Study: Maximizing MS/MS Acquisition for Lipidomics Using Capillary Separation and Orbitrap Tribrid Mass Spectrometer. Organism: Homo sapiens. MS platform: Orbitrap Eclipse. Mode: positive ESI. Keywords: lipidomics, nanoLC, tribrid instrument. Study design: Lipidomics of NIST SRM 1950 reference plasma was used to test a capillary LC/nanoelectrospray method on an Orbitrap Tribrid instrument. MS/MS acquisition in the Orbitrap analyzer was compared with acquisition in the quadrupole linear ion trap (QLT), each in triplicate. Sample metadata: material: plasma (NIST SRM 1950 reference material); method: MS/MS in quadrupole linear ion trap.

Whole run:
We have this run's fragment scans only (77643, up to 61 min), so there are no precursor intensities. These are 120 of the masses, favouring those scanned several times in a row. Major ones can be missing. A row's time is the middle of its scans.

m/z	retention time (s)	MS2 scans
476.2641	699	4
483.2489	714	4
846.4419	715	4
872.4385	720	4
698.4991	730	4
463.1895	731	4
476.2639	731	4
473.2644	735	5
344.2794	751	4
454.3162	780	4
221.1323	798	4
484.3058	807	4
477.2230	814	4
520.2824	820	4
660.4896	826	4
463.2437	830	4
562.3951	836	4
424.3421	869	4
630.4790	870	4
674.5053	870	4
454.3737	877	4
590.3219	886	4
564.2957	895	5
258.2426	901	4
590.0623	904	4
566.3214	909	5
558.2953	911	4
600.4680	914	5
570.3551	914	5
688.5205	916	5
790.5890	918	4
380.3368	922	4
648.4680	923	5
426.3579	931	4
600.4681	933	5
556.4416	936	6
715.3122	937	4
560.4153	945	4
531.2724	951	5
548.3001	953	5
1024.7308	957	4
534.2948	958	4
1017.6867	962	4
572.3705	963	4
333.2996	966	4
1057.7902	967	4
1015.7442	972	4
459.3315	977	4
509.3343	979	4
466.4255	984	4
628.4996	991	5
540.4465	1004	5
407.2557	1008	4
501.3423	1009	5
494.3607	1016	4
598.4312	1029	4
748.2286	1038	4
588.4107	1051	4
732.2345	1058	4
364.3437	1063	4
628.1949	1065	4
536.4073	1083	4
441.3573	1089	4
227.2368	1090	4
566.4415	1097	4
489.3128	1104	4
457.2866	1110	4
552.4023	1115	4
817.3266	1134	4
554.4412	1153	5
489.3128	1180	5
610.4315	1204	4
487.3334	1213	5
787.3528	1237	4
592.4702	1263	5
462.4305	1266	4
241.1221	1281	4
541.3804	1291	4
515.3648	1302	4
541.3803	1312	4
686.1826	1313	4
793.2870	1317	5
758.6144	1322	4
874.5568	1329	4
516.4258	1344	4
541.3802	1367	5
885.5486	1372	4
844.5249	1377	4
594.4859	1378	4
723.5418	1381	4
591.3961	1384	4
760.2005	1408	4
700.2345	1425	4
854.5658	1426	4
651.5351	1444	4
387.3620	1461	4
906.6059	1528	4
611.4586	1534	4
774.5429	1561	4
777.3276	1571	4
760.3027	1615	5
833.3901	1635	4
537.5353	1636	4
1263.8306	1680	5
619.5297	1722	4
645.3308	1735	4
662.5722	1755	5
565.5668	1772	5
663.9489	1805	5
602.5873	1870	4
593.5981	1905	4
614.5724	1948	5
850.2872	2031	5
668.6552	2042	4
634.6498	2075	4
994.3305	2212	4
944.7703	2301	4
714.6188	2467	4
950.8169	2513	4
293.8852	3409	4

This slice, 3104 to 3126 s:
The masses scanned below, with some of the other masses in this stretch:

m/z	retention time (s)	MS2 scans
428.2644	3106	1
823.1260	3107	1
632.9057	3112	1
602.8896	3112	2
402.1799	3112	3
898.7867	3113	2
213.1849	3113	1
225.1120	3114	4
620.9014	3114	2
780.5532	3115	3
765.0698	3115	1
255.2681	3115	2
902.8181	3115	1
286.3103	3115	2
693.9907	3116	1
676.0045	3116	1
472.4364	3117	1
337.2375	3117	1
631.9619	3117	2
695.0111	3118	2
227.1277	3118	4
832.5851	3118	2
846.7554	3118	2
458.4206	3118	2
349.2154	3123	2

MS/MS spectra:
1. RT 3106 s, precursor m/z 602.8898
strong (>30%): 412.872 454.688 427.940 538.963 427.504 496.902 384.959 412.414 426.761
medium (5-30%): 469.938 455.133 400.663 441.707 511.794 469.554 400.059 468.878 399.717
Reads as inorganic or metal-containing ion.

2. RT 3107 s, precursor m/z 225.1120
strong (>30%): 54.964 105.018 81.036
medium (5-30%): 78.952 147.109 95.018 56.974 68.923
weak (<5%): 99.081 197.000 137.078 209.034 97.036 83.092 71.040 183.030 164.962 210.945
Composition C12H17O4+; not identified further. A better scan would help confirm this.

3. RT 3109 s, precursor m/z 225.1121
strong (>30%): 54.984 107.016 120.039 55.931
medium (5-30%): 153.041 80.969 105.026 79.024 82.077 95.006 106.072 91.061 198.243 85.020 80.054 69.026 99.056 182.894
Composition C12H17O4+; not identified further. A better scan would help confirm this. Some main peaks are unassigned, so the spectrum may be mixed.

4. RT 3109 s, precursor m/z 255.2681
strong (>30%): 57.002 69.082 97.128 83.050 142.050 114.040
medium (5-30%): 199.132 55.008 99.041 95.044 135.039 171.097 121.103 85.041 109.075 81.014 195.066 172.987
Unknown.

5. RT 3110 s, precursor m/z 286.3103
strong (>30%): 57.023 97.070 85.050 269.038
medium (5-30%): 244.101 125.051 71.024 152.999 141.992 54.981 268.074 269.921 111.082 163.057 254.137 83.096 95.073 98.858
Ion formula probably C18H40NO+. Some main peaks are unassigned, so the spectrum may be mixed.

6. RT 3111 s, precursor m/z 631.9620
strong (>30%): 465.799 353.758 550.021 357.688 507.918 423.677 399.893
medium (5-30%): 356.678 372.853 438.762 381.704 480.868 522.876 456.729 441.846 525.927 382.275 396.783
Reads as inorganic or metal-containing ion.

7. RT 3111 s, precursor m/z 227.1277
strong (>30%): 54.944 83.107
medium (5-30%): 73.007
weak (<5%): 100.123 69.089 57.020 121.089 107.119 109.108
Composition C12H19O4+; not identified further. A better scan would help confirm this. Some main peaks are unassigned, so the spectrum may be mixed.

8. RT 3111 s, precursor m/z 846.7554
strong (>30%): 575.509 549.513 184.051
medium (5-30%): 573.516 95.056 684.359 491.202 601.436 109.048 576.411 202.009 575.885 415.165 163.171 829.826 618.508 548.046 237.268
Ion formula probably C53H100NO6+.

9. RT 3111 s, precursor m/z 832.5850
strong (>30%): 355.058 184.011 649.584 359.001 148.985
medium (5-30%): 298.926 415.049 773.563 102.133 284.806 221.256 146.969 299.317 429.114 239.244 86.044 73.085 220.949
Ion formula probably C48H83NO8P+.

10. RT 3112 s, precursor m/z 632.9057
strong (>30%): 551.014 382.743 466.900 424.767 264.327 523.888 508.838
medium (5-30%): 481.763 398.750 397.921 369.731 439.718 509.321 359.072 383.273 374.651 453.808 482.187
Reads as inorganic or metal-containing ion.

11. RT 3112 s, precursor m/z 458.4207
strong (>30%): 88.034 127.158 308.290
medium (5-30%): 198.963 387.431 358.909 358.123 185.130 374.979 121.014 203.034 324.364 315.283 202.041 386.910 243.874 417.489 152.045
Ion formula probably C27H56NO4+. A better scan would help confirm this. Some main peaks are unassigned, so the spectrum may be mixed.

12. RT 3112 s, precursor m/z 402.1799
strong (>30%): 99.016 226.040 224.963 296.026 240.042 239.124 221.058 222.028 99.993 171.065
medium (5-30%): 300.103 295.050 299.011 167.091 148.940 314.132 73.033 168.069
Not annotated.

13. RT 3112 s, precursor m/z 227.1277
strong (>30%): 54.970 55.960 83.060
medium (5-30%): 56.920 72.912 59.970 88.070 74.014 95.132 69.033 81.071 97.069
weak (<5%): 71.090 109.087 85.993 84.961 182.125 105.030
Composition C12H19O4+; not identified further. A better scan would help confirm this. Some main peaks are unassigned, so the spectrum may be mixed.

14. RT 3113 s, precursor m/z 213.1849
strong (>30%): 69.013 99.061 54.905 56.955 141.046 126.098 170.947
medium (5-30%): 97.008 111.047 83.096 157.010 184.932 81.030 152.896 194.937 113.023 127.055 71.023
Ion formula probably C13H25O2+. Some main peaks are unassigned, so the spectrum may be mixed.

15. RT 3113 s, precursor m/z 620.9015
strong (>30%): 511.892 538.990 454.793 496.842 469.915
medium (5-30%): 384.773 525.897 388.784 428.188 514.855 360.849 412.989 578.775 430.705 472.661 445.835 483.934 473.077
Reads as inorganic or metal-containing ion.

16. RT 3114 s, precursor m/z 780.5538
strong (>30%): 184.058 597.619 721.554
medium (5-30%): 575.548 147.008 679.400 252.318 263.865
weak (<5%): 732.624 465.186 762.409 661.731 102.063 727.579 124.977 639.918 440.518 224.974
Ion formula probably C44H79NO8P+.

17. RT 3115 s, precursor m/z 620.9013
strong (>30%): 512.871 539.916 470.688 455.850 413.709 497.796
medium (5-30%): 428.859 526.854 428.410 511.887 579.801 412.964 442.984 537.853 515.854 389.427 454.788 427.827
Reads as inorganic or metal-containing ion.

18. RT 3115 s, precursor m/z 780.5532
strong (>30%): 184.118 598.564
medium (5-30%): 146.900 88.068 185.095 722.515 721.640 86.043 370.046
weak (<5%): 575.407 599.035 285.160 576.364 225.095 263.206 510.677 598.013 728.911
Ion formula probably C44H79NO8P+. Some main peaks are unassigned, so the spectrum may be mixed.

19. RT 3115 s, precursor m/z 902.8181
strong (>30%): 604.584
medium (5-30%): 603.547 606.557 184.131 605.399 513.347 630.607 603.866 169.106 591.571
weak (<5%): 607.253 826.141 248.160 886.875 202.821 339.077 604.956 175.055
Ion formula probably C57H108NO6+.

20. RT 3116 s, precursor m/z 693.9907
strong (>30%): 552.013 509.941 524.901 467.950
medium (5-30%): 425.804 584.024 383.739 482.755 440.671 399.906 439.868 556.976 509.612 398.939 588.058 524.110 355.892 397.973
Reads as inorganic or metal-containing ion.

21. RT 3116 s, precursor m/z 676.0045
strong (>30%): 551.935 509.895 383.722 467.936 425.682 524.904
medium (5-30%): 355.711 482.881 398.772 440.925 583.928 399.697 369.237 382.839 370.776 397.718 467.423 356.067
Reads as inorganic or metal-containing ion.

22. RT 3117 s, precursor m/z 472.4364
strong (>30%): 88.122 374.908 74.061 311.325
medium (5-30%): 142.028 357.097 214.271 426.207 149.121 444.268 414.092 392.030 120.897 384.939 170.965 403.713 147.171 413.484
Ion formula probably C28H58NO4+. Some main peaks are unassigned, so the spectrum may be mixed.

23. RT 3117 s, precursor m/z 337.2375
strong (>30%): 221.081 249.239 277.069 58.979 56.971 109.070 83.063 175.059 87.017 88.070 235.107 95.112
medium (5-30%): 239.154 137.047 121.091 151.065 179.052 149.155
Ion formula probably C20H33O4+. Some main peaks are unassigned, so the spectrum may be mixed.

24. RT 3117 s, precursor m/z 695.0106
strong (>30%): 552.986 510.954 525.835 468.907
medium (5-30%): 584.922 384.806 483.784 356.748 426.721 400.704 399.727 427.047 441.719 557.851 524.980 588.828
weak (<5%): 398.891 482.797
Reads as inorganic or metal-containing ion.

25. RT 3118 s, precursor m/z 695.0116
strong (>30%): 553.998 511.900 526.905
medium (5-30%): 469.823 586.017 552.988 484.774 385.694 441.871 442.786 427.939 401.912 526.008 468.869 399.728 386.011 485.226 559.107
Reads as inorganic or metal-containing ion.

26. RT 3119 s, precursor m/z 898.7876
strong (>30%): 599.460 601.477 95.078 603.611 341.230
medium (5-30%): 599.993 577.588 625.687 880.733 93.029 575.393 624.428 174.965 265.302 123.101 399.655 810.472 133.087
Ion formula probably C57H104NO6+. A better scan would help confirm this.

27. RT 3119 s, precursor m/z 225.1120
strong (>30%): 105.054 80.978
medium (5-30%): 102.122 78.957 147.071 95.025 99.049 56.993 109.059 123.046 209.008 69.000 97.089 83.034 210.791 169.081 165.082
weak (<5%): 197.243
Ion formula probably C12H17O4+.

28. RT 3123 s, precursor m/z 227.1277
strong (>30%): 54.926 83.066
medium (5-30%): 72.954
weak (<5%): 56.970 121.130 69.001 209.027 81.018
Composition C12H19O4+; not identified further. A better scan would help confirm this. Some main peaks are unassigned, so the spectrum may be mixed.

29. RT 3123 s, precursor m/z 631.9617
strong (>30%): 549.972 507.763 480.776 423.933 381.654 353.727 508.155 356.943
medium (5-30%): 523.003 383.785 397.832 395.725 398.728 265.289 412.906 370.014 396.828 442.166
Reads as inorganic or metal-containing ion.

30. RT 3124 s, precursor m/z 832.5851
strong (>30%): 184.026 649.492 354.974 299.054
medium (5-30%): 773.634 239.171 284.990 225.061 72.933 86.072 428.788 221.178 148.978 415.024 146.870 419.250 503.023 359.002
A weak lead: PC 38:4, C46H84NO8P, [M+Na]+. This ion alone may not settle the call.

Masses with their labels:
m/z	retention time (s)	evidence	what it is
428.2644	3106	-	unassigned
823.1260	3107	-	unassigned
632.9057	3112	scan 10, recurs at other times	probably an inorganic or metal-containing ion (perhaps background, or a peak's tail)
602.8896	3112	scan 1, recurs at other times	probably an inorganic or metal-containing ion (perhaps background, or a peak's tail)
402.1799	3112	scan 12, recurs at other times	unassigned (perhaps background, or a peak's tail)
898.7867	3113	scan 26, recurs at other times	tentatively C57H104NO6+ (perhaps background, or a peak's tail)
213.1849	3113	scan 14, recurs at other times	tentatively C13H25O2+ (the spectrum may be mixed) (perhaps background, or a peak's tail)
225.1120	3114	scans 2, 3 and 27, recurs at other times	probably C12H17O4+ (perhaps background, or a peak's tail)
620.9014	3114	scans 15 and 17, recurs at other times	probably an inorganic or metal-containing ion (perhaps background, or a peak's tail)
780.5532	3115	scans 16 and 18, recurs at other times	tentatively C44H79NO8P+ (perhaps background, or a peak's tail)
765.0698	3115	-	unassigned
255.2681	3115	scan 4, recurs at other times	unassigned (perhaps background, or a peak's tail)
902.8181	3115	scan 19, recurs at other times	tentatively C57H108NO6+ (perhaps background, or a peak's tail)
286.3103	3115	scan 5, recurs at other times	tentatively C18H40NO+ (the spectrum may be mixed) (perhaps background, or a peak's tail)
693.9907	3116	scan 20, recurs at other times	probably an inorganic or metal-containing ion (perhaps background, or a peak's tail)
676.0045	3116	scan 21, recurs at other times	probably an inorganic or metal-containing ion (perhaps background, or a peak's tail)
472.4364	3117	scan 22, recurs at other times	tentatively C28H58NO4+ (the spectrum may be mixed) (perhaps background, or a peak's tail)
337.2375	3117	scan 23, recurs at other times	tentatively C20H33O4+ (the spectrum may be mixed) (perhaps background, or a peak's tail)
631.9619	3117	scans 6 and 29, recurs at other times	probably an inorganic or metal-containing ion (perhaps background, or a peak's tail)
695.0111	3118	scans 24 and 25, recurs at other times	probably an inorganic or metal-containing ion (perhaps background, or a peak's tail)
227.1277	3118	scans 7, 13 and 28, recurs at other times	probably C12H19O4+ (the spectrum may be mixed) (perhaps background, or a peak's tail)
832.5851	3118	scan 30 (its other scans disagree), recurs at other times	tentatively PC 38:4, C46H84NO8P [M+Na]+ (perhaps background, or a peak's tail)
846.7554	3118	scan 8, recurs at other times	tentatively C53H100NO6+ (perhaps background, or a peak's tail)
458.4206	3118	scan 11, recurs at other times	tentatively C27H56NO4+ (the spectrum may be mixed) (perhaps background, or a peak's tail)
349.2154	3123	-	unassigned